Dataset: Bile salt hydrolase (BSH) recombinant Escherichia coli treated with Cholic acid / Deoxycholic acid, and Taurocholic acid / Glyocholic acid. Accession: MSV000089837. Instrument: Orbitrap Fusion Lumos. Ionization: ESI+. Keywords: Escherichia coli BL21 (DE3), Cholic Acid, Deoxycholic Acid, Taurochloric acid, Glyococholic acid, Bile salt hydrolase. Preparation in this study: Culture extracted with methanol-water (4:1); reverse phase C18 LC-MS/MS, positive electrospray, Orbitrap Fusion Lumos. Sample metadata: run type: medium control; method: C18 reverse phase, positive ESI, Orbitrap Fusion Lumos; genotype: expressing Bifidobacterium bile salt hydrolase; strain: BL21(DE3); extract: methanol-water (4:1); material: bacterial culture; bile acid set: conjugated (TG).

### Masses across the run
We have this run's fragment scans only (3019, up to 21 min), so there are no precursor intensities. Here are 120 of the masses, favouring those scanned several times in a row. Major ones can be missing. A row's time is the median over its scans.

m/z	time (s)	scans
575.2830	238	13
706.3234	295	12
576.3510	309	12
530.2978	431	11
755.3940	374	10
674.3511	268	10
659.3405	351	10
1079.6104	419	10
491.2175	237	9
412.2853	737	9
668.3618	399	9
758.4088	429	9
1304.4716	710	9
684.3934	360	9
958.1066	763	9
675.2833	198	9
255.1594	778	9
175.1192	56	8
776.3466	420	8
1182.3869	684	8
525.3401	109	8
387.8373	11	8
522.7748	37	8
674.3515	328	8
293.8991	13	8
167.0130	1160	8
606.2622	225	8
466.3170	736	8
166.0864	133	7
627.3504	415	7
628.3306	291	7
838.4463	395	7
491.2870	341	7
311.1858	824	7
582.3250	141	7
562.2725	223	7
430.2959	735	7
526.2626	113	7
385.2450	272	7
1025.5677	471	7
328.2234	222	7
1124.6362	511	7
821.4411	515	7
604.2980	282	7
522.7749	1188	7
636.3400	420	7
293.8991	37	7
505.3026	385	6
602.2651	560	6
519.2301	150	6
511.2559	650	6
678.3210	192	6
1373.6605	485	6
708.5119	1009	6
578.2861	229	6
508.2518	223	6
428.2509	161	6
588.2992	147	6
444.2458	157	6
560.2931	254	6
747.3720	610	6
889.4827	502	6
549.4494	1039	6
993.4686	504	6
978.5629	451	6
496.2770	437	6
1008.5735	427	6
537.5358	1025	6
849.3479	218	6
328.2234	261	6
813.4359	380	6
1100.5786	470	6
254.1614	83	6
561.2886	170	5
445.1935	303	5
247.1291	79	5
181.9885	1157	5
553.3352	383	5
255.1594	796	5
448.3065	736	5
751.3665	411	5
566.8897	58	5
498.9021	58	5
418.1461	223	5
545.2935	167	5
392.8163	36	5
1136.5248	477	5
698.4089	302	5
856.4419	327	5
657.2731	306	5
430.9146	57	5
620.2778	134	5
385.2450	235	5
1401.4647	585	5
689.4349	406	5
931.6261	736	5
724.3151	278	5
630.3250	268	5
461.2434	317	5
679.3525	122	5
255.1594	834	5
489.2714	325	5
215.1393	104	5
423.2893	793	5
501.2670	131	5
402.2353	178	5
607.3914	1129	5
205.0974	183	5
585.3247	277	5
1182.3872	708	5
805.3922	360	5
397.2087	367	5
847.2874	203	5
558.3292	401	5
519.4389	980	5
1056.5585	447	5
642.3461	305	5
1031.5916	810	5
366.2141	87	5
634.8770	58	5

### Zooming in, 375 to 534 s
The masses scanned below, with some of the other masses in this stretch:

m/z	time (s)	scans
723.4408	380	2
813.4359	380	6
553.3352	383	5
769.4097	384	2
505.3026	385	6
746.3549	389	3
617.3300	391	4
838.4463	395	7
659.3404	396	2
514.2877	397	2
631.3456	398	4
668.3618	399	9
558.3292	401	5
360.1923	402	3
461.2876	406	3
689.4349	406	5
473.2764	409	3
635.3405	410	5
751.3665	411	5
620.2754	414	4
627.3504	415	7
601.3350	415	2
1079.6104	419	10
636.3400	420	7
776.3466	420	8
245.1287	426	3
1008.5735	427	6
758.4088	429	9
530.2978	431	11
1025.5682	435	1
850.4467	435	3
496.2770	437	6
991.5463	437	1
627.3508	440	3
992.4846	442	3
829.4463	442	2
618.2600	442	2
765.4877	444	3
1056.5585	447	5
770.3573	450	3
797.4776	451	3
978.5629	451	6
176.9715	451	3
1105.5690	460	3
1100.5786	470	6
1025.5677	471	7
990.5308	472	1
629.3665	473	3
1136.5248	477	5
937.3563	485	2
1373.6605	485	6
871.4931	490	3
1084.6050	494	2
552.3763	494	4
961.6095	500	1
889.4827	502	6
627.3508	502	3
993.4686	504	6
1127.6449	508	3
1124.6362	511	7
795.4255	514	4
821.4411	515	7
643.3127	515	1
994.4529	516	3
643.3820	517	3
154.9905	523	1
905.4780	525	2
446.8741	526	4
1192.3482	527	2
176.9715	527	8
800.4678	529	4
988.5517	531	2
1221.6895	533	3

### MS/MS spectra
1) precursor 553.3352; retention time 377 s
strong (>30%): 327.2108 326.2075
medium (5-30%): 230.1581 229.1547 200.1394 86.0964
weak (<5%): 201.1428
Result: [M+H]+ of C26H44N6O7; a weak lead is CCC(C)C(NC(=O)C(N)CC(N)=O)C(=O)N1CCCC1C(=O)N1CCCC1C(=O)NC(CC(C)C)C(=O)O or something close to it. Estimated probability 0.53. Class: Polypeptides.
Peak assignments:
  326.2075 C16H28N3O4+
  229.1547 C11H21N2O3+
  200.1394 C9H18N3O2+
  86.0964 C5H12N+

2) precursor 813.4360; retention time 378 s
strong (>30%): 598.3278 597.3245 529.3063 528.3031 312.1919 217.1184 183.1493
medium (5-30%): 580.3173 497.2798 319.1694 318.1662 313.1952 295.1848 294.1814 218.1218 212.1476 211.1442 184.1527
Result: Ion C36H61N8O13+, likely [M+H]+ of C36H60N8O13; structure open. A better scan would help confirm this. Estimated probability 0.88.
Peak assignments:
  528.3031 C24H42N5O8+
  318.1662 C13H24N3O6+
  313.1952 C24H25+
  312.1919 C15H26N3O4+
  294.1814 C15H24N3O3+
  217.1184 C9H17N2O4+
  211.1442 C11H19N2O2+
  183.1493 C10H19N2O+

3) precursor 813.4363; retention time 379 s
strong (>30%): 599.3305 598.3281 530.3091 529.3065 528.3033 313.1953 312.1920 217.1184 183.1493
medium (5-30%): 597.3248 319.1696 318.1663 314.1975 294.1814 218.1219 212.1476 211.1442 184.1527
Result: Ion C36H61N8O13+, likely [M+H]+ of C36H60N8O13; structure open. A better scan would help confirm this. Estimated probability 0.88.
Peak assignments:
  597.3248 C27H45N6O9+
  530.3091 C26H40N7O5+
  528.3033 C24H42N5O8+
  319.1696 C22H23O2+
  313.1953 C24H25+
  312.1920 C15H26N3O4+
  294.1814 C15H24N3O3+
  217.1184 C9H17N2O4+
  211.1442 C11H19N2O2+
  183.1493 C10H19N2O+

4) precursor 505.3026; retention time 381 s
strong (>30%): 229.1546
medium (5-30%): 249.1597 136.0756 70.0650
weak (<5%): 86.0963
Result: [M+H]+ of C26H40N4O6; a weak lead is CCC(C)C(NC(=O)C1CCCN1C(=O)C(NC(=O)C(N)Cc1ccc(O)cc1)C(C)CC)C(=O)O or something close to it. Estimated probability 0.53.
Peak assignments:
  249.1597 C14H21N2O2+
  229.1546 C11H21N2O3+
  136.0756 C8H10NO+
  86.0963 C5H12N+
  70.0650 C4H8N+

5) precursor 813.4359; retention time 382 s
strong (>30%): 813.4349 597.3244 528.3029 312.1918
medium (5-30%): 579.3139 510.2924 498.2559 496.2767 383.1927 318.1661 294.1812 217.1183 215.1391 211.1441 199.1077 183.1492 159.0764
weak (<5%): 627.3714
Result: Ion C36H61N8O13+, likely [M+H]+ of C36H60N8O13; structure open. Estimated probability 0.84. Class: Polypeptides.
Peak assignments:
  813.4349 C36H61N8O13+ precursor
  528.3029 C24H42N5O8+
  510.2924 C24H40N5O7+
  498.2559 C22H36N5O8+
  496.2767 C23H38N5O7+
  318.1661 C13H24N3O6+
  312.1918 C15H26N3O4+
  294.1812 C15H24N3O3+
  217.1183 C9H17N2O4+
  215.1391 C10H19N2O3+
  211.1441 C11H19N2O2+
  199.1077 C9H15N2O3+
  183.1492 C10H19N2O+
  159.0764 C6H11N2O3+

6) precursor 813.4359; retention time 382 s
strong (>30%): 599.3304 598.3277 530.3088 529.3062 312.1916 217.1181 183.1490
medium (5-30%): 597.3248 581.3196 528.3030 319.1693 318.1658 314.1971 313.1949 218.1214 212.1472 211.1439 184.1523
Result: Ion C36H61N8O13+, likely [M+H]+ of C36H60N8O13; structure open. A better scan would help confirm this. Estimated probability 0.78.
Peak assignments:
  597.3248 C27H45N6O9+
  530.3088 C26H40N7O5+
  528.3030 C24H42N5O8+
  318.1658 C13H24N3O6+
  312.1916 C15H26N3O4+
  217.1181 C9H17N2O4+
  211.1439 C11H19N2O2+
  183.1490 C10H19N2O+

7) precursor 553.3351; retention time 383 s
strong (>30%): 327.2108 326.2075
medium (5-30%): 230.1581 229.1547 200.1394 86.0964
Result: [M+H]+ of C26H44N6O7; a weak lead is CCC(C)C(NC(=O)C(N)CC(N)=O)C(=O)N1CCCC1C(=O)N1CCCC1C(=O)NC(CC(C)C)C(=O)O or something close to it. Estimated probability 0.53. Class: Polypeptides.
Peak assignments:
  326.2075 C16H28N3O4+
  229.1547 C11H21N2O3+
  200.1394 C9H18N3O2+
  86.0964 C5H12N+

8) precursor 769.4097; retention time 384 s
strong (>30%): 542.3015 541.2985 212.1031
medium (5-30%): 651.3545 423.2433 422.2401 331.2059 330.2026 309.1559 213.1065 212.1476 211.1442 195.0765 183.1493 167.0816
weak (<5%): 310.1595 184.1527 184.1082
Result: Ion C34H57N8O12+, likely [M+H]+ of C34H56N8O12; structure open. A better scan would help confirm this. Estimated probability 0.89.
Peak assignments:
  651.3545 C27H51N6O12+
  541.2985 C24H41N6O8+
  422.2401 C20H32N5O5+
  331.2059 C24H27O+
  309.1559 C14H21N4O4+
  212.1031 C9H14N3O3+
  211.1442 C11H19N2O2+
  195.0765 C9H11N2O3+
  184.1082 C8H14N3O2+
  183.1493 C10H19N2O+
  167.0816 C8H11N2O2+

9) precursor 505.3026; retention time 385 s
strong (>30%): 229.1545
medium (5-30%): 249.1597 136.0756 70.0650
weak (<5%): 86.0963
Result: [M+H]+ of C26H40N4O6; a weak lead is CCC(C)C(NC(=O)C1CCCN1C(=O)C(NC(=O)C(N)Cc1ccc(O)cc1)C(C)CC)C(=O)O or something close to it. Estimated probability 0.53.
Peak assignments:
  249.1597 C14H21N2O2+
  229.1545 C11H21N2O3+
  136.0756 C8H10NO+
  86.0963 C5H12N+
  70.0650 C4H8N+

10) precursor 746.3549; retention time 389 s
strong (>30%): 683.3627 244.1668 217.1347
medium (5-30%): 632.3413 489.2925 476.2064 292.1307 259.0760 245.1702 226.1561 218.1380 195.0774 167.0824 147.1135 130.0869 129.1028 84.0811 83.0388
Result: Ion C35H52N7O9S+, likely [M+H]+ of C35H51N7O9S; structure open. Estimated probability 0.83. Class: Polypeptides.
Peak assignments:
  683.3627 C34H49N7O8+•
  292.1307 C15H14N7+
  218.1380 C10H20NO4+
  167.0824 C8H11N2O2+
  147.1135 C6H15N2O2+
  130.0869 C6H12NO2+
  129.1028 C6H13N2O+
  84.0811 C5H10N+
Ranked candidates for C35H51N7O9S [M+H]+:
  CS(=O)CCC(NC(=O)C1CCC(=O)N1)C(=O)N1CCCC1C(=O)NC(Cc1ccccc1)C(=O)N1CCCC1C(=O)NC(CCCCN)C(=O)O (in silico), p=18%
  other, p=82%

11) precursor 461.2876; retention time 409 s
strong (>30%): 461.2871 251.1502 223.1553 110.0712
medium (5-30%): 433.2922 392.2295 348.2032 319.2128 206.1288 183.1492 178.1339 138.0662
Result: Candidate ion formulas, none certain: C23H37N6O4+ 0.30. Losses from the precursor: CO to 433.2922. Low-mass fragments fit 138.0662 C6H8N3O+, 110.0712 C5H8N3+. Commonly read as 110.0712 (histidine immonium), though other structures fit.

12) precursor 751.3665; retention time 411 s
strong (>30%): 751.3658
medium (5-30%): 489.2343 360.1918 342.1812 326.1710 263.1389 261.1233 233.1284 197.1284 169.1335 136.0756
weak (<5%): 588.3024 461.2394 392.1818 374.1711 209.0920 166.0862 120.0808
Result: [M+H]+ of C38H50N6O10; probably CC(C)C(NC(=O)C1CCCN1C(=O)C(N)Cc1ccc(O)cc1)C(=O)NC(CCC(=O)O)C(=O)N1CCCC1C(=O)NC(Cc1ccccc1)C(=O)O or a near isomer. Estimated probability 0.79. Class: Carboxylic acids and derivatives.
Peak assignments:
  751.3658 C38H51N6O10+ precursor
  588.3024 C29H42N5O8+
  489.2343 C24H33N4O7+
  461.2394 C23H33N4O6+
  392.1818 C19H26N3O6+
  374.1711 C19H24N3O5+
  360.1918 C19H26N3O4+
  342.1812 C19H24N3O3+
  326.1710 C15H24N3O5+
  263.1389 C14H19N2O3+
  261.1233 C14H17N2O3+
  233.1284 C13H17N2O2+
  209.0920 C10H13N2O3+
  197.1284 C10H17N2O2+
  169.1335 C9H17N2O+
  166.0862 C9H12NO2+
  136.0756 C8H10NO+
  120.0808 C8H10N+

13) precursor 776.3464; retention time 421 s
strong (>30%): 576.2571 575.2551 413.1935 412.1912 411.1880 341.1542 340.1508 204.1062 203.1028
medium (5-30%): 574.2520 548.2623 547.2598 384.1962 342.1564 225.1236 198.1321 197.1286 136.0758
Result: Ion C35H50N7O13+, likely [M+H]+ of C35H49N7O13; structure open. Estimated probability 0.89.
Peak assignments:
  575.2551 C24H39N4O12+
  548.2623 C28H34N7O5+
  547.2598 C23H39N4O11+
  413.1935 C20H25N6O4+
  411.1880 C18H27N4O7+
  384.1962 C26H26NO2+
  342.1564 C17H20N5O3+
  341.1542 C24H21O2+
  225.1236 C11H17N2O3+
  203.1028 C8H15N2O4+
  197.1286 C10H17N2O2+
  136.0758 C8H10NO+

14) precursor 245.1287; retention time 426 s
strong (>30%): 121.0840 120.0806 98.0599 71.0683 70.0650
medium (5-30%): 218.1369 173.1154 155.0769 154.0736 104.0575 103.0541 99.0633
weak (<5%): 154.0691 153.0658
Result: [M+H]+ of C14H16N2O2; probably cyclo(L-Phe-D-Pro), O=C1NC(Cc2ccccc2)C(=O)N2CCCC12 or a near isomer. Estimated probability 0.87. Class: Carboxylic acids and derivatives.
Peak assignments:
  154.0736 C7H10N2O2+•
  153.0658 C7H9N2O2+ (loss of C7H8)
  120.0806 C8H10N+
  103.0541 C8H7+
  98.0599 C5H8NO+
  70.0650 C4H8N+

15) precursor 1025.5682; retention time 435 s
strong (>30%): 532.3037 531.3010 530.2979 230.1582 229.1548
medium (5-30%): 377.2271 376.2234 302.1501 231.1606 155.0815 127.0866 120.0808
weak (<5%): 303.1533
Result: Low-mass fragments fit 155.0815 C7H11N2O2+, 127.0866 C6H11N2O+, 120.0808 C8H10N+.

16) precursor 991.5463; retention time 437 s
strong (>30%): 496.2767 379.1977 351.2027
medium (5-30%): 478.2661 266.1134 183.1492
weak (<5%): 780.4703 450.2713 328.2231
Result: Best ion formula, uncertain: C46H75N10O14+. Estimated probability 0.81.
Peak assignments:
  780.4703 C34H66N7O13+
  351.2027 C17H27N4O4+
  328.2231 C16H30N3O4+
  266.1134 C12H16N3O4+
  183.1492 C10H19N2O+

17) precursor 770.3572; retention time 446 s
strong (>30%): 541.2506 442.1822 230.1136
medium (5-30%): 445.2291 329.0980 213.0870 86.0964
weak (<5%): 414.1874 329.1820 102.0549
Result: Ion C33H52N7O14+, likely [M+H]+ of C33H51N7O14; structure open. Estimated probability 0.77. Class: Carboxylic acids and derivatives.
Peak assignments:
  541.2506 C24H37N4O10+
  329.1820 C14H25N4O5+
  329.0980 C13H17N2O8+
  230.1136 C9H16N3O4+
  213.0870 C9H13N2O4+
  102.0549 C4H8NO2+
  86.0964 C5H12N+

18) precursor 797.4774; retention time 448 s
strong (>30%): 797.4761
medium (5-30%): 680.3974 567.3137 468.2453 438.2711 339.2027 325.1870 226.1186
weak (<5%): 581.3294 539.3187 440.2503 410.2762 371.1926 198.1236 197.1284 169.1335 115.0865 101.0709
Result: Ion C37H65N8O11+, likely [M+H]+ of C37H64N8O11; structure open. Estimated probability 0.84.
Peak assignments:
  797.4761 C37H65N8O11+ precursor
  680.3974 C32H54N7O9+
  581.3294 C27H45N6O8+
  567.3137 C26H43N6O8+
  468.2453 C21H34N5O7+
  440.2503 C20H34N5O6+
  438.2711 C21H36N5O5+
  410.2762 C20H36N5O4+
  371.1926 C16H27N4O6+
  339.2027 C16H27N4O4+
  325.1870 C15H25N4O4+
  226.1186 C10H16N3O3+
  198.1236 C9H16N3O2+
  197.1284 C10H17N2O2+
  169.1335 C9H17N2O+
  115.0865 C5H11N2O+
  101.0709 C4H9N2O+

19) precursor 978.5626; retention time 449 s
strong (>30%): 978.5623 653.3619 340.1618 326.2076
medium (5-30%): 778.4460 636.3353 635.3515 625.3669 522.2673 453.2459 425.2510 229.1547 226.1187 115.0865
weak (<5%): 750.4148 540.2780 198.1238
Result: Ion C45H76N11O13+, likely [M+H]+ of C45H75N11O13; structure open. Estimated probability 0.78.
Peak assignments:
  978.5623 C45H76N11O13+ precursor
  326.2076 C16H28N3O4+
  229.1547 C11H21N2O3+
  226.1187 C10H16N3O3+
  198.1238 C9H16N3O2+
  115.0865 C5H11N2O+

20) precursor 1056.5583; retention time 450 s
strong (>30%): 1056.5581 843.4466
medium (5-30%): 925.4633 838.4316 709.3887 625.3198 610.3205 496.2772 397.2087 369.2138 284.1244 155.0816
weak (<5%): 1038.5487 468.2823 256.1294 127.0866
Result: Ion C46H78N11O17+, likely [M+H]+ of C46H77N11O17; structure open. Estimated probability 0.82.
Peak assignments:
  1056.5581 C46H78N11O17+ precursor
  1038.5487 C46H76N11O16+ (loss of H2O)
  256.1294 C11H18N3O4+
  155.0816 C7H11N2O2+
  127.0866 C6H11N2O+

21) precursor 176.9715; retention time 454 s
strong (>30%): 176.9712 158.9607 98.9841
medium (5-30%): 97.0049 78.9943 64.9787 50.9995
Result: Tentatively Medronic acid, O=P(O)(O)CP(=O)(O)O (CH6O6P2, [M+H]+). Estimated probability 0.65. Class: Organic phosphonic acids and derivatives.
Peak assignments:
  176.9712 CH7O6P2+ precursor
  158.9607 CH5O5P2+ (loss of H2O)
  97.0049 CH6O3P+ (loss of HPO3)
Ranked candidates for CH6O6P2 [M+H]+:
  Medronic acid, O=P(O)(O)CP(=O)(O)O, p=65%
  other, p=35%

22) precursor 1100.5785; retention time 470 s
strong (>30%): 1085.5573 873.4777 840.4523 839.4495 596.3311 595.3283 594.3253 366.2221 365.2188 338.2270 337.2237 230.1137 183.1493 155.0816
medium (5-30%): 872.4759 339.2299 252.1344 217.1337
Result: Best ion formula, uncertain: C55H78N11O13+. Estimated probability 0.78.
Peak assignments:
  366.2221 C27H28N+
  337.2237 C17H29N4O3+
  252.1344 C12H18N3O3+
  230.1137 C9H16N3O4+
  217.1337 C13H17N2O+
  183.1493 C10H19N2O+
  155.0816 C7H11N2O2+

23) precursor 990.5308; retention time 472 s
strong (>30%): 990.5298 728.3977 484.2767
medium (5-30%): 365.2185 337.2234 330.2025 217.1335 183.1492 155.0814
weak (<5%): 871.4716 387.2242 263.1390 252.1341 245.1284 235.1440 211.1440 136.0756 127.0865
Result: Ion C50H72N9O12+, likely [M+H]+ of C50H71N9O12; structure open. Estimated probability 0.80.
Peak assignments:
  990.5298 C50H72N9O12+ precursor
  871.4716 C46H63N8O9+
  728.3977 C36H54N7O9+
  337.2234 C17H29N4O3+
  330.2025 C15H28N3O5+
  263.1390 C14H19N2O3+
  252.1341 C12H18N3O3+
  245.1284 C14H17N2O2+
  235.1440 C13H19N2O2+
  217.1335 C13H17N2O+
  211.1440 C11H19N2O2+
  183.1492 C10H19N2O+
  155.0814 C7H11N2O2+
  136.0756 C8H10NO+
  127.0865 C6H11N2O+

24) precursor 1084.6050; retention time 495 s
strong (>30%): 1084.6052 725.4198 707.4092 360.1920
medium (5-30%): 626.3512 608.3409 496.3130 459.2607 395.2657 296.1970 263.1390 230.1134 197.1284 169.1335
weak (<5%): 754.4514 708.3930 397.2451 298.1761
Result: [M+H]+ of C52H81N11O14; a weak lead is CC(C)C(NC(=O)C(NC(=O)C1CCCN1C(=O)C(NC(=O)C(CCC(N)=O)NC(=O)C(N)C(C)O)C(C)O)C(C)C)C(=O)NC(C(=O)N1CCCC1C(=O)N1CCCC1C(=O)NC(Cc1ccccc1)C(=O)O)C(C)C or something close to it. Estimated probability 0.51. Class: Carboxylic acids and derivatives.
Peak assignments:
  1084.6052 C52H82N11O14+ precursor
  298.1761 C14H24N3O4+
  296.1970 C15H26N3O3+
  263.1390 C14H19N2O3+
  230.1134 C9H16N3O4+
  197.1284 C10H17N2O2+
  169.1335 C9H17N2O+
Ranked candidates for C52H81N11O14 [M+H]+:
  CC(C)C(NC(=O)C(NC(=O)C1CCCN1C(=O)C(NC(=O)C(CCC(N)=O)NC(=O)C(N)C(C)O)C(C)O)C(C)C)C(=O)NC(C(=O)N1CCCC1C(=O)N1CCCC1C(=O)NC(Cc1ccccc1)C(=O)O)C(C)C, p=15%
  other, p=85%

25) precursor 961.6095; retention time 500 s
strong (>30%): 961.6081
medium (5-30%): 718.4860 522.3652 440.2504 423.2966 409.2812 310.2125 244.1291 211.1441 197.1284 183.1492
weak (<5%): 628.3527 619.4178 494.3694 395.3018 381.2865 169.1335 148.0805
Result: Best ion formula, uncertain: C47H81N10O11+. Estimated probability 0.59.
Peak assignments:
  961.6081 C47H81N10O11+ precursor
  628.3527 C27H48N8O9+•
  395.3018 C21H39N4O3+
  381.2865 C20H37N4O3+
  310.2125 C16H28N3O3+
  244.1291 C10H18N3O4+
  211.1441 C11H19N2O2+
  197.1284 C10H17N2O2+
  183.1492 C10H19N2O+
  169.1335 C9H17N2O+

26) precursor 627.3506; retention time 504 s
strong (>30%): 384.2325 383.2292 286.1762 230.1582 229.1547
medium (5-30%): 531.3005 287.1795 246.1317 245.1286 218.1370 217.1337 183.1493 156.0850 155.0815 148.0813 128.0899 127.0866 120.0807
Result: [M+H]+ of C32H46N6O7; a weak lead is Isoleucine, L-prolyl-phenylalanyl-prolylglycyl-prolyl-, CCC(C)C(NC(=O)C1CCCN1C(=O)CNC(=O)C1CCCN1C(=O)C(Cc1ccccc1)NC(=O)C1CCCN1)C(=O)O or something close to it. Estimated probability 0.66. Class: Polypeptides.
Peak assignments:
  384.2325 C27H30NO+
  383.2292 C18H31N4O5+
  287.1795 C22H23+
  286.1762 C13H24N3O4+
  245.1286 C14H17N2O2+
  229.1547 C11H21N2O3+
  217.1337 C13H17N2O+
  183.1493 C10H19N2O+
  155.0815 C7H11N2O2+
  127.0866 C6H11N2O+
  120.0807 C8H10N+

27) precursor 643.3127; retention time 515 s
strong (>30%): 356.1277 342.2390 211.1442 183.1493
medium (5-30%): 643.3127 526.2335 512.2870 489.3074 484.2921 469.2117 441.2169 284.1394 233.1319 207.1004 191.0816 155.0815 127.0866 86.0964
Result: Candidate ion formulas, none certain: C36H43N4O7+ 0.20; C28H47N6O9S+ 0.08. Low-mass fragments fit 155.0815 C7H11N2O2+, 127.0866 C6H11N2O+, 86.0964 C5H12N+.

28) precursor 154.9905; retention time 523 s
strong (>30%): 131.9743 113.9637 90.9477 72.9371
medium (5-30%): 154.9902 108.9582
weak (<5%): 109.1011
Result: Likely inorganic or metal-containing ion. Estimated probability 0.80.

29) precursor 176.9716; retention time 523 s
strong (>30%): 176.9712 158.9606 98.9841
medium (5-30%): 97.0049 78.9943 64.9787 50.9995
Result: Tentatively Medronic acid, O=P(O)(O)CP(=O)(O)O (CH6O6P2, [M+H]+). Estimated probability 0.65. Class: Organic phosphonic acids and derivatives.
Peak assignments:
  176.9712 CH7O6P2+ precursor
  158.9606 CH5O5P2+ (loss of H2O)
  97.0049 CH6O3P+ (loss of HPO3)
Ranked candidates for CH6O6P2 [M+H]+:
  Medronic acid, O=P(O)(O)CP(=O)(O)O, p=65%
  other, p=35%

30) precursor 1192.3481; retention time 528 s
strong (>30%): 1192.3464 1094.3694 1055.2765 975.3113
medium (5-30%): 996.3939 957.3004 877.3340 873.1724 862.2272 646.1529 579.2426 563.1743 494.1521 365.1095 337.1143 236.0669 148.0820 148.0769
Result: Losses from the precursor: H3PO4 to 1094.3694.

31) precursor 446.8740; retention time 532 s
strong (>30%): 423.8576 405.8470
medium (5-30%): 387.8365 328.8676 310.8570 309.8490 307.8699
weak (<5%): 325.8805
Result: Likely inorganic or metal-containing ion. Estimated probability 0.80.

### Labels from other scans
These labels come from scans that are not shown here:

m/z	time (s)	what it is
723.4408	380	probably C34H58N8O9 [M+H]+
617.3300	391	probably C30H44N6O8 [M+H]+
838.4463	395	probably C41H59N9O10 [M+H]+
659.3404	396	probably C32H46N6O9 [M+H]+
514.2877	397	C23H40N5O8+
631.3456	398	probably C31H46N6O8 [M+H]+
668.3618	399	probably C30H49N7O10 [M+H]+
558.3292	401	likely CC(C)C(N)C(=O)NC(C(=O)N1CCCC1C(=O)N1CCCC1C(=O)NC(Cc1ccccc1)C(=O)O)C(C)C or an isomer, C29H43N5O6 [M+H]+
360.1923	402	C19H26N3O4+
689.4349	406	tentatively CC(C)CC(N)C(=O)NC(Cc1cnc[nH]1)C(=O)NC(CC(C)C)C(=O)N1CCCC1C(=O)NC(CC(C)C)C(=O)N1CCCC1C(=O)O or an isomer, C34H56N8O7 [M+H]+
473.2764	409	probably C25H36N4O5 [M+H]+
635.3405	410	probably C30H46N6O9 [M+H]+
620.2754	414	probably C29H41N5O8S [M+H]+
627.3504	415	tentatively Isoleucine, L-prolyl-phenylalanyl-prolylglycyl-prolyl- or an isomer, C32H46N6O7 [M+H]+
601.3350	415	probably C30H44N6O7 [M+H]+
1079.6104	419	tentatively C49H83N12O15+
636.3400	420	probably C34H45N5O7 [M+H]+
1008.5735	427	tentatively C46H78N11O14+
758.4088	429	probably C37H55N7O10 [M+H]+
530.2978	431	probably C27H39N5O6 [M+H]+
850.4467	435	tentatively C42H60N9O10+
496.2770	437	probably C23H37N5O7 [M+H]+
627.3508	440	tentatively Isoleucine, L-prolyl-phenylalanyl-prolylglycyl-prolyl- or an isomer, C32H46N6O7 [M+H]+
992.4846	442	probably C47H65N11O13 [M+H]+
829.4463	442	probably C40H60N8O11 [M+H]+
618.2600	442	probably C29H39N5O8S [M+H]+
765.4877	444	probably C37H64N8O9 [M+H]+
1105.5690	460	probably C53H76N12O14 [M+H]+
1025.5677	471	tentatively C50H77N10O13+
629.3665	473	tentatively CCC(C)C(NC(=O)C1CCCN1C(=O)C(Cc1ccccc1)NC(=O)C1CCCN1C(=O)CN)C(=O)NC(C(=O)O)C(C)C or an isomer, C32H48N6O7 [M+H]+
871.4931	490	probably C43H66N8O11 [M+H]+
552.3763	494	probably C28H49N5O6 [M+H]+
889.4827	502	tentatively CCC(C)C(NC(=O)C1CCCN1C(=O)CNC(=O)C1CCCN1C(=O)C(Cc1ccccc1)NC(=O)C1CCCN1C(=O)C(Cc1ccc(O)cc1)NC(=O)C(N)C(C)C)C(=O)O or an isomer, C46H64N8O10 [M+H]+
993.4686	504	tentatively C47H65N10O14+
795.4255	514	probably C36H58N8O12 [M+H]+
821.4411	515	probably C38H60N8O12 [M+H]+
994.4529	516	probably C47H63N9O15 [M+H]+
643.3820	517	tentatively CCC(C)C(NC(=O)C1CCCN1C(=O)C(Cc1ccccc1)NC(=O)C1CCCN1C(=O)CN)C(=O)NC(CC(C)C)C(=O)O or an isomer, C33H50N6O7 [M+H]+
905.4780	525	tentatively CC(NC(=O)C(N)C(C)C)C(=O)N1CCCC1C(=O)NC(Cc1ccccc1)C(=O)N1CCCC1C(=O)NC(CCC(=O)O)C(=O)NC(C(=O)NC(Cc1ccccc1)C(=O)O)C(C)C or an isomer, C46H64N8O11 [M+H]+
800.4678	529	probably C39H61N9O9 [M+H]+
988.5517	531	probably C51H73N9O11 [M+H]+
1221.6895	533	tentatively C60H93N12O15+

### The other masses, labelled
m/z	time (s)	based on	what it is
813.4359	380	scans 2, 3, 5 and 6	probably C36H60N8O13 [M+H]+
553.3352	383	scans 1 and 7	tentatively CCC(C)C(NC(=O)C(N)CC(N)=O)C(=O)N1CCCC1C(=O)N1CCCC1C(=O)NC(CC(C)C)C(=O)O or an isomer, C26H44N6O7 [M+H]+
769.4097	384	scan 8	probably C34H56N8O12 [M+H]+
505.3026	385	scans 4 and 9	tentatively CCC(C)C(NC(=O)C1CCCN1C(=O)C(NC(=O)C(N)Cc1ccc(O)cc1)C(C)CC)C(=O)O or an isomer, C26H40N4O6 [M+H]+
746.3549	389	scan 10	probably C35H51N7O9S [M+H]+
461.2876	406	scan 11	unknown
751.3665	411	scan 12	likely CC(C)C(NC(=O)C1CCCN1C(=O)C(N)Cc1ccc(O)cc1)C(=O)NC(CCC(=O)O)C(=O)N1CCCC1C(=O)NC(Cc1ccccc1)C(=O)O or an isomer, C38H50N6O10 [M+H]+
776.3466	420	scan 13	probably C35H49N7O13 [M+H]+
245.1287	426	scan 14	likely cyclo(L-Phe-D-Pro) or an isomer, C14H16N2O2 [M+H]+
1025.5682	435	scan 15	unknown
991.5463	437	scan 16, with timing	probably [2M+H]+ of the molecule that gives 496.2770 (C23H37N5O7)
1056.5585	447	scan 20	probably C46H77N11O17 [M+H]+
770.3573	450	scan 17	probably C33H51N7O14 [M+H]+
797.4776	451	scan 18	probably C37H64N8O11 [M+H]+
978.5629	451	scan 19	probably C45H75N11O13 [M+H]+
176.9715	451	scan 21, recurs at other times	tentatively Medronic acid, CH6O6P2 [M+H]+ (perhaps background, or a peak's tail)
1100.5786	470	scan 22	tentatively C55H78N11O13+
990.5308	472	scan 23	probably C50H71N9O12 [M+H]+
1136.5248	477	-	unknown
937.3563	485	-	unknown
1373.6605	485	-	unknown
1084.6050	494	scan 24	tentatively CC(C)C(NC(=O)C(NC(=O)C1CCCN1C(=O)C(NC(=O)C(CCC(N)=O)NC(=O)C(N)C(C)O)C(C)O)C(C)C)C(=O)NC(C(=O)N1CCCC1C(=O)N1CCCC1C(=O)NC(Cc1ccccc1)C(=O)O)C(C)C or an isomer, C52H81N11O14 [M+H]+
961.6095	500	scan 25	tentatively C47H81N10O11+
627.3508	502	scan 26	tentatively Isoleucine, L-prolyl-phenylalanyl-prolylglycyl-prolyl- or an isomer, C32H46N6O7 [M+H]+
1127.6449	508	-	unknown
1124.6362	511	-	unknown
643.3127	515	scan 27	unknown
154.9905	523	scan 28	probably an inorganic or metal-containing ion
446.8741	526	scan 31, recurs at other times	probably an inorganic or metal-containing ion (perhaps background, or a peak's tail)
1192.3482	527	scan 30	unknown
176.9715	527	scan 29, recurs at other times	tentatively Medronic acid, CH6O6P2 [M+H]+ (perhaps background, or a peak's tail)

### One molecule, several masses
- At 437 s, 2 masses probably come from one molecule, C23H37N5O7: 496.2770 [M+H]+ and 991.5463 [2M+H]+.